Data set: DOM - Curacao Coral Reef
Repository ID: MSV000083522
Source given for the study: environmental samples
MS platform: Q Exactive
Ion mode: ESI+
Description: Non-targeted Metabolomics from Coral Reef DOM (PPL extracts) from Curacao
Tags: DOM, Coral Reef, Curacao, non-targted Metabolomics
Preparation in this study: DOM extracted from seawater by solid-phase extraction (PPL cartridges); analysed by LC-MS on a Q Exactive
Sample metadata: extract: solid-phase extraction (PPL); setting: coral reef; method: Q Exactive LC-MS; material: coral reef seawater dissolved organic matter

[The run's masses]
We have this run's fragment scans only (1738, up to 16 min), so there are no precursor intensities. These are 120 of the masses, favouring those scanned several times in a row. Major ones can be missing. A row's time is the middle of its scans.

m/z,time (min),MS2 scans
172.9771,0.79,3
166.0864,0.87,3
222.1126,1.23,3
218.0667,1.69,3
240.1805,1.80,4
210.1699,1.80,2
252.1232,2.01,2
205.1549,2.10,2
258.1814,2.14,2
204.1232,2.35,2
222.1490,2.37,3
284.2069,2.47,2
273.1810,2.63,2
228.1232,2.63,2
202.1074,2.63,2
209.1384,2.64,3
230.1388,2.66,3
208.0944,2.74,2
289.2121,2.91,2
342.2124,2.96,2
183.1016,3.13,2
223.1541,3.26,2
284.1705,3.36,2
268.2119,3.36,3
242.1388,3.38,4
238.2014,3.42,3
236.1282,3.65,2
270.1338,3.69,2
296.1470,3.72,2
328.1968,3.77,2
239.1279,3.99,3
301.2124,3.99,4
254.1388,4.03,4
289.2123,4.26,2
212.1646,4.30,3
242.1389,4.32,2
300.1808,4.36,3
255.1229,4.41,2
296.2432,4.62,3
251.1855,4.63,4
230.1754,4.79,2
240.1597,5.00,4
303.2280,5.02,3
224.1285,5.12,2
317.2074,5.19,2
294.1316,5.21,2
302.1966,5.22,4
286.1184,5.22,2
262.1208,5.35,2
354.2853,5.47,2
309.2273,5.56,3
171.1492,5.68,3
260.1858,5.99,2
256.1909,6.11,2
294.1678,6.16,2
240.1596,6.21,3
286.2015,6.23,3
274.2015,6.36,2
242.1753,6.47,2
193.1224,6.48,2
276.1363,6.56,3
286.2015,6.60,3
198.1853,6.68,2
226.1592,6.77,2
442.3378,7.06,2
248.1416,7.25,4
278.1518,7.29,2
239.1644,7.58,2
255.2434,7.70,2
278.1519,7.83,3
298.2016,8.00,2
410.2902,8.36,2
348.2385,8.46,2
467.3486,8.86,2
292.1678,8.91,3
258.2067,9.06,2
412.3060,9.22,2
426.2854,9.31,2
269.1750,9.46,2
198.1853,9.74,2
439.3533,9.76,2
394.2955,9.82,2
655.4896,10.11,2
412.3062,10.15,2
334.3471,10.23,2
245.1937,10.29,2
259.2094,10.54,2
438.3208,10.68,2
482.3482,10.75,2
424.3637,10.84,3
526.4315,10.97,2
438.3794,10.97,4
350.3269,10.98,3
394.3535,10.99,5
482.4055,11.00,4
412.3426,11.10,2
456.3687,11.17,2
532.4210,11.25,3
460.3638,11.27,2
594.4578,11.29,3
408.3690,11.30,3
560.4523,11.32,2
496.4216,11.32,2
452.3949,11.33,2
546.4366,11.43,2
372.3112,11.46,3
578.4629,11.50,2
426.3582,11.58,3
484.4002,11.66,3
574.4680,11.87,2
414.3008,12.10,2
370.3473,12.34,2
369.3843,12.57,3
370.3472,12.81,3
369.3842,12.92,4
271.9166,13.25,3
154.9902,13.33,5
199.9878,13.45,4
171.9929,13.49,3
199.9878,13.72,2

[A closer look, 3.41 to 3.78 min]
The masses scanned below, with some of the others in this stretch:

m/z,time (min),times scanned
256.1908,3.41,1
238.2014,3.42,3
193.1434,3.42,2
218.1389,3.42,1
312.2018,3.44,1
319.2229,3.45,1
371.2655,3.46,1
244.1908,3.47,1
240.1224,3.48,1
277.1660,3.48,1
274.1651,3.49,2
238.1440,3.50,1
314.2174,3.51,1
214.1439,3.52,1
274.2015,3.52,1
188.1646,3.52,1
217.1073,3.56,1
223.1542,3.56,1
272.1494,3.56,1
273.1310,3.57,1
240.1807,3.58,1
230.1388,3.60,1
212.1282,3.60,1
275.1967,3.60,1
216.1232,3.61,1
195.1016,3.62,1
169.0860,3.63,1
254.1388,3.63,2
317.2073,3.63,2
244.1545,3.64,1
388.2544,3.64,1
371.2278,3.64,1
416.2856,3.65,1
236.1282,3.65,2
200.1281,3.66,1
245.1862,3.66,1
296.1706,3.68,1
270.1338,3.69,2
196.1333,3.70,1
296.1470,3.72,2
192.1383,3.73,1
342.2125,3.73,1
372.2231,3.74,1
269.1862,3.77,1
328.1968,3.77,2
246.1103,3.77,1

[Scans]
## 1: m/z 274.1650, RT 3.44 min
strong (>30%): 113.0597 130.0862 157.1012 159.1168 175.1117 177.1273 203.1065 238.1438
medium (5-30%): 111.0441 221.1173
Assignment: C13H24NO5+; most likely C13H23NO5 as [M+H]+. No structure assigned.
Peaks: 238.1438: C13H20NO3+; 221.1173: C13H17O3+; 203.1065: C13H15O2+; 177.1273: C12H17O+; 175.1117: C12H15O+; 159.1168: C12H15+; 157.1012: C12H13+; 130.0862: C6H12NO2+; 113.0597: C6H9O2+; 111.0441: C6H7O2+

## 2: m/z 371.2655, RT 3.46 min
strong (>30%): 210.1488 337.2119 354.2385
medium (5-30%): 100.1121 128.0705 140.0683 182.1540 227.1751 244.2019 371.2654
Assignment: [M+H]+ of C18H34N4O4, probably N'-[6-[(6-amino-6-oxohexanoyl)amino]hexyl]hexanediamide, NC(=O)CCCCC(=O)NCCCCCCNC(=O)CCCCC(N)=O.
Peaks: 371.2654: C18H35N4O4+ precursor; 354.2385: C18H32N3O4+; 244.2019: C12H26N3O2+ from *NCCCCCCNC(=O)CCCCC(N)=O; 227.1751: C12H23N2O2+ from *CCCCCCNC(=O)CCCCC(N)=O; 210.1488: C12H20NO2+; 182.1540: C11H20NO+; 140.0683: C5H8N4O+•; 128.0705: C6H10NO2+ from *C(=O)CCCCC(N)=O; 100.1121: C6H14N+
Ranked candidates for C18H34N4O4 [M+H]+: 76% N'-[6-[(6-amino-6-oxohexanoyl)amino]hexyl]hexanediamide, NC(=O)CCCCC(=O)NCCCCCCNC(=O)CCCCC(N)=O; 24% none of these

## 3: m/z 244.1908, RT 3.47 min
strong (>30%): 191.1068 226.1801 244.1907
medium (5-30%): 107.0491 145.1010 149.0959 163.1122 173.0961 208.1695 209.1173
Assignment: Tentative composition C13H26NO3+.
Peaks: 244.1907: C13H26NO3+ precursor; 226.1801: C13H24NO2+; 208.1695: C13H22NO+; 163.1122: C11H15O+; 149.0959: C10H13O+; 145.1010: C11H13+; 107.0491: C7H7O+

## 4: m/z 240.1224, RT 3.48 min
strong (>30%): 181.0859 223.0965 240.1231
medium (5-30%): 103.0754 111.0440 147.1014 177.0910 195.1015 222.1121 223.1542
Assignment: Tentative composition C12H18NO4+.
Peaks: 240.1231: C12H18NO4+ precursor; 223.0965: C12H15O4+; 222.1121: C12H16NO3+; 195.1015: C11H15O3+; 181.0859: C10H13O3+; 177.0910: C11H13O2+; 147.1014: C7H15O3+; 111.0440: C6H7O2+; 103.0754: C5H11O2+

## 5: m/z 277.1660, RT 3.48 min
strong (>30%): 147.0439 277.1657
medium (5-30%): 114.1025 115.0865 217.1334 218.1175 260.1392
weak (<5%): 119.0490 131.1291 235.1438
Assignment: [M+H]+ of C14H20N4O2. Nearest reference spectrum Coumaroyl agmatine, NC(N)=NCCCCNC(=O)C=Cc1ccc(O)cc1; the fit is partial, so an isomer is as likely.
Peaks: 277.1657: C14H21N4O2+ precursor; 260.1392: C14H18N3O2+; 235.1438: C13H19N2O2+; 218.1175: C13H16NO2+; 217.1334: C13H17N2O+; 147.0439: C9H7O2+; 131.1291: C5H15N4+; 119.0490: C8H7O+; 115.0865: C5H11N2O+; 114.1025: C5H12N3+

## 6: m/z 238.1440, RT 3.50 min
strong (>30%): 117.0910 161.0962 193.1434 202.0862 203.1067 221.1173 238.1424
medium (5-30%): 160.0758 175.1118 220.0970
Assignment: The ion is C13H20NO3+.
Peaks: 238.1424: C13H20NO3+ precursor; 221.1173: C13H17O3+; 203.1067: C13H15O2+; 175.1118: C12H15O+; 161.0962: C11H13O+; 160.0758: C10H10NO+; 117.0910: C6H13O2+

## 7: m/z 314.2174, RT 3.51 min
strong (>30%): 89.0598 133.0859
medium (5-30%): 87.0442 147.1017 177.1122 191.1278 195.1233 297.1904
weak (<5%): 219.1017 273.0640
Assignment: C13H32NO7+; most likely C13H28O7 as [M+NH4]+. No structure assigned. Likely class: Organooxygen compounds.
Peaks: 297.1904: C13H29O7+; 195.1233: C8H19O5+; 147.1017: C7H15O3+; 133.0859: C6H13O3+; 89.0598: C4H9O2+; 87.0442: C4H7O2+

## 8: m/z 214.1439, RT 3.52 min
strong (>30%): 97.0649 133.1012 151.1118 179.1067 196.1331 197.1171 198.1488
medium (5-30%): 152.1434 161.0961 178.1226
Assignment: The ion is C11H20NO3+.
Peaks: 197.1171: C11H17O3+; 196.1331: C11H18NO2+; 179.1067: C11H15O2+; 178.1226: C11H16NO+; 161.0961: C11H13O+; 152.1434: C10H18N+; 151.1118: C10H15O+; 133.1012: C10H13+; 97.0649: C6H9O+

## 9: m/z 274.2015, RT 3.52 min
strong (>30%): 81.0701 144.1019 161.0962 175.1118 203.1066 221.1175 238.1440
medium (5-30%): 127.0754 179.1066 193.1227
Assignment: Tentative composition C14H28NO4+.
Peaks: 193.1227: C12H17O2+; 179.1066: C11H15O2+; 175.1118: C12H15O+; 161.0962: C11H13O+; 144.1019: C7H14NO2+; 127.0754: C7H11O2+; 81.0701: C6H9+

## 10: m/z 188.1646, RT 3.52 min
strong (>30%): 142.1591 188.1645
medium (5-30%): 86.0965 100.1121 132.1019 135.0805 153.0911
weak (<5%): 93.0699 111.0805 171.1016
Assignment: C10H22NO2+; most likely C10H21NO2 as [M+H]+. No structure assigned.
Peaks: 188.1645: C10H22NO2+ precursor; 142.1591: C9H20N+; 132.1019: C6H14NO2+; 111.0805: C7H11O+; 100.1121: C6H14N+; 93.0699: C7H9+; 86.0965: C5H12N+
Ranked candidates for C10H21NO2 [M+H]+: 36% 2-(dibutylamino)acetic acid, CCCCN(CCCC)CC(=O)O; 64% none of these

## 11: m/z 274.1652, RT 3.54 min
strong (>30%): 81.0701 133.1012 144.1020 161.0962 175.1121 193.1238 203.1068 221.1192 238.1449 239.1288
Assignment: The ion is C13H24NO5+.
Peaks: 203.1068: C13H15O2+; 175.1121: C12H15O+; 161.0962: C11H13O+; 133.1012: C10H13+; 81.0701: C6H9+

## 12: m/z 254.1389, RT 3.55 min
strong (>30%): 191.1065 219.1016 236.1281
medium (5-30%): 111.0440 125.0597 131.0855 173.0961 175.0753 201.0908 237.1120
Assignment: The ion is C13H20NO4+.
Peaks: 237.1120: C13H17O4+; 236.1281: C13H18NO3+; 219.1016: C13H15O3+; 201.0908: C13H13O2+; 191.1065: C12H15O2+; 175.0753: C11H11O2+; 173.0961: C12H13O+; 131.0855: C10H11+; 125.0597: C7H9O2+; 111.0440: C6H7O2+

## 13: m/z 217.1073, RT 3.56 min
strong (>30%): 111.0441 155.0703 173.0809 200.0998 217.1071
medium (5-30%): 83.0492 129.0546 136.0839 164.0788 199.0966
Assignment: Tentative composition C10H17O5+.
Peaks: 217.1071: C10H17O5+ precursor; 199.0966: C10H15O4+; 173.0809: C8H13O4+; 155.0703: C8H11O3+; 129.0546: C6H9O3+; 111.0441: C6H7O2+; 83.0492: C5H7O+

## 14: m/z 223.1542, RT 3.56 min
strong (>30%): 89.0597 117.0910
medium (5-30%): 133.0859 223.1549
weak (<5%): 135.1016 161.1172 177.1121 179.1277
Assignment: The ion is C10H23O5+. Likely class: Organooxygen compounds.
Peaks: 223.1549: C10H23O5+ precursor; 133.0859: C6H13O3+; 117.0910: C6H13O2+; 89.0597: C4H9O2+

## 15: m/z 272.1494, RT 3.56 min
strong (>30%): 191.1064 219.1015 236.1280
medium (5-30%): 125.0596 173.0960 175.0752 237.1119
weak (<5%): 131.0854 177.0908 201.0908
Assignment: The ion is C13H22NO5+.
Peaks: 237.1119: C13H17O4+; 236.1280: C13H18NO3+; 219.1015: C13H15O3+; 201.0908: C13H13O2+; 191.1064: C12H15O2+; 177.0908: C11H13O2+; 175.0752: C11H11O2+; 173.0960: C12H13O+; 125.0596: C7H9O2+

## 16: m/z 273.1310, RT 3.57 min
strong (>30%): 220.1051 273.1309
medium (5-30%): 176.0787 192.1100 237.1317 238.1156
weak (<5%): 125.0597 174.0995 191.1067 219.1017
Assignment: Tentative composition C11H22NaO6+. This ion alone may not settle the call.

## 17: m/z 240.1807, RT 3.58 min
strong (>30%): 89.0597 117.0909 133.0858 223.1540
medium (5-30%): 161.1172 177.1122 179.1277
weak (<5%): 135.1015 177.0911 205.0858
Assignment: Tentatively 3,6,9,12-Tetraoxatetradecan-1-ol, CCOCCOCCOCCOCCO (C10H22O5, [M+NH4]+). Likely class: Organooxygen compounds.
Peaks: 223.1540: C10H23O5+; 179.1277: C8H19O4+; 177.1122: C8H17O4+; 161.1172: C8H17O3+; 135.1015: C6H15O3+; 117.0909: C6H13O2+; 89.0597: C4H9O2+
Ranked candidates for C10H22O5 [M+NH4]+: 69% 3,6,9,12-Tetraoxatetradecan-1-ol, CCOCCOCCOCCOCCO; 31% none of these

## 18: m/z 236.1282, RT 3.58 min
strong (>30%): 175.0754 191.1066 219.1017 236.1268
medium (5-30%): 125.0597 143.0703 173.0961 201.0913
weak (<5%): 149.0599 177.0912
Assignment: The ion is C13H18NO3+.
Peaks: 236.1268: C13H18NO3+ precursor; 219.1017: C13H15O3+; 201.0913: C13H13O2+; 191.1066: C12H15O2+; 175.0754: C11H11O2+; 173.0961: C12H13O+; 143.0703: C7H11O3+; 125.0597: C7H9O2+

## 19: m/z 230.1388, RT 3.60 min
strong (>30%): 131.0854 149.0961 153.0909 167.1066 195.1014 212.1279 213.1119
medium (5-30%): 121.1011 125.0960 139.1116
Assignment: The ion is C11H20NO4+. This ion alone may not settle the call.
Peaks: 213.1119: C11H17O4+; 212.1279: C11H18NO3+; 195.1014: C11H15O3+; 167.1066: C10H15O2+; 153.0909: C9H13O2+; 149.0961: C10H13O+; 139.1116: C9H15O+; 131.0854: C10H11+; 125.0960: C8H13O+

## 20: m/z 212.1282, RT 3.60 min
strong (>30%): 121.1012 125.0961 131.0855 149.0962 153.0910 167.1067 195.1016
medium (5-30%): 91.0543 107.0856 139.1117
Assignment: The ion is C11H18NO3+.
Peaks: 195.1016: C11H15O3+; 167.1067: C10H15O2+; 153.0910: C9H13O2+; 149.0962: C10H13O+; 139.1117: C9H15O+; 131.0855: C10H11+; 125.0961: C8H13O+; 107.0856: C8H11+; 91.0543: C7H7+

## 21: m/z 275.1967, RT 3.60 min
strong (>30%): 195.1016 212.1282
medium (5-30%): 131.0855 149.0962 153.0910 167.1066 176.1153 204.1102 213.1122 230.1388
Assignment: Tentative composition C13H27N2O4+.
Peaks: 230.1388: C11H20NO4+; 212.1282: C11H18NO3+; 167.1066: C10H15O2+; 149.0962: C10H13O+; 131.0855: C10H11+

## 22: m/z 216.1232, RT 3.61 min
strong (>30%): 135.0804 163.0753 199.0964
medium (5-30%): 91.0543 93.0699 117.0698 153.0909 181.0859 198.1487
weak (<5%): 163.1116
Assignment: C10H18NO4+; most likely C10H14O4 as [M+NH4]+. No structure assigned.
Peaks: 199.0964: C10H15O4+; 181.0859: C10H13O3+; 163.0753: C10H11O2+; 153.0909: C9H13O2+; 135.0804: C9H11O+; 117.0698: C9H9+; 93.0699: C7H9+; 91.0543: C7H7+
Ranked candidates for C10H14O4 [M+NH4]+: 5% 5-[2-(5-oxooxolan-2-yl)ethyl]oxolan-2-one, O=C1CCC(CCC2CCC(=O)O2)O1; 5% 5-methyl-5-[(5-oxooxolan-2-yl)methyl]oxolan-2-one, CC1(CC2CCC(=O)O2)CCC(=O)O1; 90% none of these

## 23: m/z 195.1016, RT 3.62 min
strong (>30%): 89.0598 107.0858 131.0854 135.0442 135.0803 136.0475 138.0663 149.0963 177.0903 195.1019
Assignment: The ion is C11H15O3+.
Peaks: 195.1019: C11H15O3+ precursor; 177.0903: C11H13O2+; 149.0963: C10H13O+; 135.0803: C9H11O+; 135.0442: C8H7O2+; 131.0854: C10H11+; 107.0858: C8H11+

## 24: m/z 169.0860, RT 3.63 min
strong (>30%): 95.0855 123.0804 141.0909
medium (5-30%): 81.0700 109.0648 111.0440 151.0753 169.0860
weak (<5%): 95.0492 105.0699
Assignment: The ion is C9H13O3+.
Peaks: 169.0860: C9H13O3+ precursor; 151.0753: C9H11O2+; 141.0909: C8H13O2+; 123.0804: C8H11O+; 111.0440: C6H7O2+; 109.0648: C7H9O+; 105.0699: C8H9+; 95.0855: C7H11+; 95.0492: C6H7O+; 81.0700: C6H9+
Ranked candidates: 7% 4,7-dioxononanoic acid, CCC(=O)CCC(=O)CCC(=O)O as [M+H-H2O]+; 4% Epoxyoxophorone, CC1(C)CC(=O)C2OC2(C)C1=O as [M+H]+; 89% none of these

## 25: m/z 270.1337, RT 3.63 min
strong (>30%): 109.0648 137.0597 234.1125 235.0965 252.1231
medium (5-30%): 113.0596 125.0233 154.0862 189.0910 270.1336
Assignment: The ion is C13H20NO5+.
Peaks: 270.1336: C13H20NO5+ precursor; 252.1231: C13H18NO4+; 235.0965: C13H15O4+; 234.1125: C13H16NO3+; 189.0910: C12H13O2+; 154.0862: C8H12NO2+; 137.0597: C8H9O2+; 125.0233: C6H5O3+; 113.0596: C6H9O2+; 109.0648: C7H9O+

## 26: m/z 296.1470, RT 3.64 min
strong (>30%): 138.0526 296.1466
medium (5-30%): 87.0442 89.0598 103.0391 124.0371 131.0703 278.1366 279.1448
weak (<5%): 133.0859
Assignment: Tentative composition C13H23NNaO5+.
Peaks: 296.1466: C13H23NNaO5+ precursor; 278.1366: C13H21NNaO4+; 138.0526: C5H9NNaO2+; 133.0859: C6H13O3+; 131.0703: C6H11O3+; 124.0371: C4H7NNaO2+; 103.0391: C4H7O3+; 89.0598: C4H9O2+; 87.0442: C4H7O2+

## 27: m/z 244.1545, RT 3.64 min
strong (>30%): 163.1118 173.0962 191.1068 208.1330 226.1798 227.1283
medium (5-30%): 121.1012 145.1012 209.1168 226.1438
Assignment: The ion is C12H22NO4+.
Peaks: 227.1283: C12H19O4+; 226.1438: C12H20NO3+; 209.1168: C12H17O3+; 208.1330: C12H18NO2+; 191.1068: C12H15O2+; 173.0962: C12H13O+; 163.1118: C11H15O+; 145.1012: C11H13+

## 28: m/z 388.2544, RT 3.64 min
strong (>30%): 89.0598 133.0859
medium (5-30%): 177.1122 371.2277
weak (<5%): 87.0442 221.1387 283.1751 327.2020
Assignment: [M+NH4]+ of C16H34O9: Octaethylene glycol, OCCOCCOCCOCCOCCOCCOCCOCCO. Likely class: Organooxygen compounds.
Peaks: 371.2277: C16H35O9+; 177.1122: C8H17O4+ from *CCOCCOCCOCCO; 133.0859: C6H13O3+ from *CCOCCOCCO; 89.0598: C4H9O2+ from *CCOCCO
Ranked candidates for C16H34O9 [M+NH4]+: 91% Octaethylene glycol, OCCOCCOCCOCCOCCOCCOCCOCCO; 9% none of these

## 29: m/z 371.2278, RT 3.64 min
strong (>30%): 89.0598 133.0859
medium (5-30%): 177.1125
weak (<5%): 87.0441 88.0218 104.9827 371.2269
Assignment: Comes out with scan 28, and the two masses fit one molecule, C16H34O9, as [M+NH4]+ there and [M+H]+ here. [M+H]+ of C16H34O9: Octaethylene glycol, OCCOCCOCCOCCOCCOCCOCCOCCO. Likely class: Organooxygen compounds.
Peaks: 371.2269: C16H35O9+ precursor; 177.1125: C8H17O4+ from *CCOCCOCCOCCO; 133.0859: C6H13O3+ from *CCOCCOCCO; 89.0598: C4H9O2+ from *CCOCCO
Ranked candidates for C16H34O9 [M+H]+: 92% Octaethylene glycol, OCCOCCOCCOCCOCCOCCOCCOCCO; 8% none of these

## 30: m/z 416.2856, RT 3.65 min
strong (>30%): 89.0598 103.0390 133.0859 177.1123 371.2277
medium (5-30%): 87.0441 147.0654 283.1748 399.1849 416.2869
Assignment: C18H42NO9+; most likely C18H38O9 as [M+NH4]+. No structure assigned. Likely class: Organooxygen compounds.
Peaks: 416.2869: C18H42NO9+ precursor; 371.2277: C16H35O9+; 283.1748: C12H27O7+; 177.1123: C8H17O4+; 147.0654: C6H11O4+; 133.0859: C6H13O3+; 103.0390: C4H7O3+; 89.0598: C4H9O2+; 87.0441: C4H7O2+
Ranked candidates for C18H38O9 [M+NH4]+: 41% 3,6,9,12,15,18,21,24-octaoxahexacosan-1-ol, CCOCCOCCOCCOCCOCCOCCOCCOCCO; 59% none of these

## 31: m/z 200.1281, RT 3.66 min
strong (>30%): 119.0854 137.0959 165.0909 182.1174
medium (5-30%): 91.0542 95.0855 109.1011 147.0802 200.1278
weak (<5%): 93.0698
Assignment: The ion is C10H18NO3+.
Peaks: 200.1278: C10H18NO3+ precursor; 182.1174: C10H16NO2+; 165.0909: C10H13O2+; 147.0802: C10H11O+; 137.0959: C9H13O+; 119.0854: C9H11+; 109.1011: C8H13+; 95.0855: C7H11+; 93.0698: C7H9+; 91.0542: C7H7+

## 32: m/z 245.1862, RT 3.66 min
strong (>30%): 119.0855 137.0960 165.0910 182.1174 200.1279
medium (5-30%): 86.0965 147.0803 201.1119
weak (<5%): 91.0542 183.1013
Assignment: C12H25N2O3+; most likely C12H24N2O3 as [M+H]+. No structure assigned. Likely class: Carboxylic acids and derivatives. A better scan would help confirm this.
Peaks: 200.1279: C10H18NO3+; 182.1174: C10H16NO2+; 137.0960: C9H13O+; 119.0855: C9H11+; 86.0965: C5H12N+

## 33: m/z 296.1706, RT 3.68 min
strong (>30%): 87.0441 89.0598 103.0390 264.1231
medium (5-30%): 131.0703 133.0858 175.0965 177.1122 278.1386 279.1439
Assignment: C12H26NO7+; most likely C12H22O7 as [M+NH4]+. No structure assigned.
Peaks: 279.1439: C12H23O7+; 177.1122: C8H17O4+; 175.0965: C8H15O4+; 133.0858: C6H13O3+; 131.0703: C6H11O3+; 103.0390: C4H7O3+; 89.0598: C4H9O2+; 87.0441: C4H7O2+
Ranked candidates for C12H22O7 [M+NH4]+: 31% 1,4,7,10,13,16-hexaoxacyclooctadecan-2-one, O=C1COCCOCCOCCOCCOCCO1; 69% none of these

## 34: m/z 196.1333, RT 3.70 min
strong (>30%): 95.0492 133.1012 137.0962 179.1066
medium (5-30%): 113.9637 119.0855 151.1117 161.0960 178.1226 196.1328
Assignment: The ion is C11H18NO2+.
Peaks: 196.1328: C11H18NO2+ precursor; 179.1066: C11H15O2+; 178.1226: C11H16NO+; 161.0960: C11H13O+; 151.1117: C10H15O+; 137.0962: C9H13O+; 133.1012: C10H13+; 119.0855: C9H11+; 95.0492: C6H7O+

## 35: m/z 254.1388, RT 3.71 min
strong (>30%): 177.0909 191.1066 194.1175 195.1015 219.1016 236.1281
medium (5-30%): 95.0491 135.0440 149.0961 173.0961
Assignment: The ion is C13H20NO4+.
Peaks: 236.1281: C13H18NO3+; 219.1016: C13H15O3+; 195.1015: C11H15O3+; 194.1175: C11H16NO2+; 191.1066: C12H15O2+; 177.0909: C11H13O2+; 173.0961: C12H13O+; 149.0961: C10H13O+; 135.0440: C8H7O2+; 95.0491: C6H7O+

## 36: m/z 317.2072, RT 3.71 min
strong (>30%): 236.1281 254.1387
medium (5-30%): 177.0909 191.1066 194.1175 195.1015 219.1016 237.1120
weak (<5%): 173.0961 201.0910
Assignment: C15H29N2O5+; most likely C15H25NO5 as [M+NH4]+. No structure assigned.
Peaks: 254.1387: C13H20NO4+; 236.1281: C13H18NO3+; 191.1066: C12H15O2+; 173.0961: C12H13O+

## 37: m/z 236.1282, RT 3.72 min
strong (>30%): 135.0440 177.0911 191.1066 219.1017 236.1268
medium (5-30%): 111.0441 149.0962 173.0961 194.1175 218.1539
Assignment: The ion is C13H18NO3+.
Peaks: 236.1268: C13H18NO3+ precursor; 219.1017: C13H15O3+; 194.1175: C11H16NO2+; 191.1066: C12H15O2+; 177.0911: C11H13O2+; 173.0961: C12H13O+; 149.0962: C10H13O+; 135.0440: C8H7O2+; 111.0441: C6H7O2+

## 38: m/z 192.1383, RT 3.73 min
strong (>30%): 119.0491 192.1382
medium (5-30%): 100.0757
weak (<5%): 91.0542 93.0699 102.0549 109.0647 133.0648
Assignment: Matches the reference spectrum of DEET. Formula C12H17NO, ion [M+H]+, structure CCN(CC)C(=O)c1cccc(C)c1. Belongs to Benzenoids / Benzene and substituted derivatives.
Peaks: 192.1382: C12H18NO+ precursor; 133.0648: C9H9O+; 119.0491: C8H7O+ from *C(=O)c1cccc(C)c1; 109.0647: C7H9O+; 100.0757: C5H10NO+ from *C(=O)N(CC)CC; 91.0542: C7H7+ from *c1cccc(C)c1

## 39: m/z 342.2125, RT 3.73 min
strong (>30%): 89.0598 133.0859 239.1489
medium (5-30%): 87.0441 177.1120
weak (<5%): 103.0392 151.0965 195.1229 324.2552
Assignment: C14H32NO8+; most likely C14H28O8 as [M+NH4]+. No structure assigned.
Peaks: 239.1489: C10H23O6+; 177.1120: C8H17O4+; 151.0965: C6H15O4+; 133.0859: C6H13O3+; 89.0598: C4H9O2+; 87.0441: C4H7O2+
Ranked candidates for C14H28O8 [M+NH4]+: 5% COC(=O)CCOCCOCCOCCOCCOCCO; 4% CC(C)(OCCOCCOCCOCCOCCO)C(=O)O (in silico); 3% formylmethyl hexaethylene glycol, O=CCOCCOCCOCCOCCOCCOCCO; 88% none of these

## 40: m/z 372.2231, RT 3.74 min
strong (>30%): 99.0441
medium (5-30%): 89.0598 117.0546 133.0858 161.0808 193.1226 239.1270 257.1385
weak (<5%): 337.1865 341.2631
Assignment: C15H34NO9+; most likely C15H30O9 as [M+NH4]+. No structure assigned.
Peaks: 337.1865: C15H29O8+; 257.1385: C13H21O5+; 239.1270: C13H19O4+; 193.1226: C12H17O2+; 161.0808: C7H13O4+; 133.0858: C6H13O3+; 117.0546: C5H9O3+; 99.0441: C5H7O2+; 89.0598: C4H9O2+

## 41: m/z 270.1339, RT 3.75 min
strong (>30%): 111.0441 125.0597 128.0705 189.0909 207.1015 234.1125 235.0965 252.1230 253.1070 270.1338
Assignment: The ion is C13H20NO5+.
Peaks: 270.1338: C13H20NO5+ precursor; 253.1070: C13H17O5+; 252.1230: C13H18NO4+; 235.0965: C13H15O4+; 234.1125: C13H16NO3+; 207.1015: C12H15O3+; 189.0909: C12H13O2+; 128.0705: C6H10NO2+; 125.0597: C7H9O2+; 111.0441: C6H7O2+

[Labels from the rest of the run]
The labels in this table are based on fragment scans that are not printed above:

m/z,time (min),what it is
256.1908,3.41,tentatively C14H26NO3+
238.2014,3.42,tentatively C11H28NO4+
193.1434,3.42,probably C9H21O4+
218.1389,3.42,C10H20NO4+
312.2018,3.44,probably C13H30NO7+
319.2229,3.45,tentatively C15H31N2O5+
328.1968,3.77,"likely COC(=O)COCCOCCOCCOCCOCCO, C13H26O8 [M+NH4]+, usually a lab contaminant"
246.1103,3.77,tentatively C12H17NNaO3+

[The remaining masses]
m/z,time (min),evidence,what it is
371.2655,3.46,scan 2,"likely N'-[6-[(6-amino-6-oxohexanoyl)amino]hexyl]hexanediamide, C18H34N4O4 [M+H]+, usually a lab contaminant"
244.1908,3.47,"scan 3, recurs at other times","tentatively C13H26NO3+ (perhaps background, or a peak's tail)"
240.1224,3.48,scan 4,tentatively C12H18NO4+
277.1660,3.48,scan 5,"tentatively Coumaroyl agmatine or an isomer, C14H20N4O2 [M+H]+"
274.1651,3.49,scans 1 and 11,probably C13H23NO5 [M+H]+
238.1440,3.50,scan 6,C13H20NO3+
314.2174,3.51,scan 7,probably C13H28O7 [M+NH4]+
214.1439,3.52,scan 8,C11H20NO3+
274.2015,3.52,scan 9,tentatively C14H28NO4+
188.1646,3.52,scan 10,probably C10H21NO2 [M+H]+
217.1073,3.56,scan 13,tentatively C10H17O5+
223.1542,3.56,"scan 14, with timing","probably [M+H]+ of the molecule that gives 240.1807 (tentatively 3,6,9,12-Tetraoxatetradecan-1-ol), usually a lab contaminant"
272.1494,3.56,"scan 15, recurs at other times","C13H22NO5+ (perhaps background, or a peak's tail)"
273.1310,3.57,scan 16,tentatively C11H22NaO6+
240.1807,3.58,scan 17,"tentatively 3,6,9,12-Tetraoxatetradecan-1-ol, C10H22O5 [M+NH4]+, usually a lab contaminant"
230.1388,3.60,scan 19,probably C11H20NO4+
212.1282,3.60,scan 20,C11H18NO3+
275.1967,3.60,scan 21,tentatively C13H27N2O4+
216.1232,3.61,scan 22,probably C10H14O4 [M+NH4]+
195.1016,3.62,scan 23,C11H15O3+
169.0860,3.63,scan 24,C9H13O3+
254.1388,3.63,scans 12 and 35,C13H20NO4+
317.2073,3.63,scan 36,probably C15H25NO5 [M+NH4]+
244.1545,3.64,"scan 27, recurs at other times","C12H22NO4+ (perhaps background, or a peak's tail)"
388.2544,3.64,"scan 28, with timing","probably [M+NH4]+ of the molecule that gives 371.2278 (Octaethylene glycol), usually a lab contaminant"
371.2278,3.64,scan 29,"Octaethylene glycol, C16H34O9 [M+H]+, usually a lab contaminant"
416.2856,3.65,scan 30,"probably C18H38O9 [M+NH4]+, in a PEG-type series, so probably a contaminant"
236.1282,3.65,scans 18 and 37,C13H18NO3+
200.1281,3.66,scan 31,C10H18NO3+
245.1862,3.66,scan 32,probably C12H24N2O3 [M+H]+
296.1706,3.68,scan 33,probably C12H22O7 [M+NH4]+
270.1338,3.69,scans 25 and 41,C13H20NO5+
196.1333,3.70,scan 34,C11H18NO2+
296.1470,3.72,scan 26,tentatively C13H23NNaO5+
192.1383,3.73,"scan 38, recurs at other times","putatively DEET, C12H17NO [M+H]+ (perhaps background, or a peak's tail)"
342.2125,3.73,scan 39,probably C14H28O8 [M+NH4]+
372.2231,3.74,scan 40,"probably C15H30O9 [M+NH4]+, in a PEG-type series, so probably a contaminant"
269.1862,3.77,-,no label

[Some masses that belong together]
- At 3.58 min, 2 masses probably come from one molecule, tentatively 3,6,9,12-Tetraoxatetradecan-1-ol (C10H22O5), usually a lab contaminant: 240.1807 [M+NH4]+ and 223.1542 [M+H]+.
- At 3.64 min, 2 masses probably come from one molecule, Octaethylene glycol (C16H34O9), usually a lab contaminant: 371.2278 [M+H]+ and 388.2544 [M+NH4]+.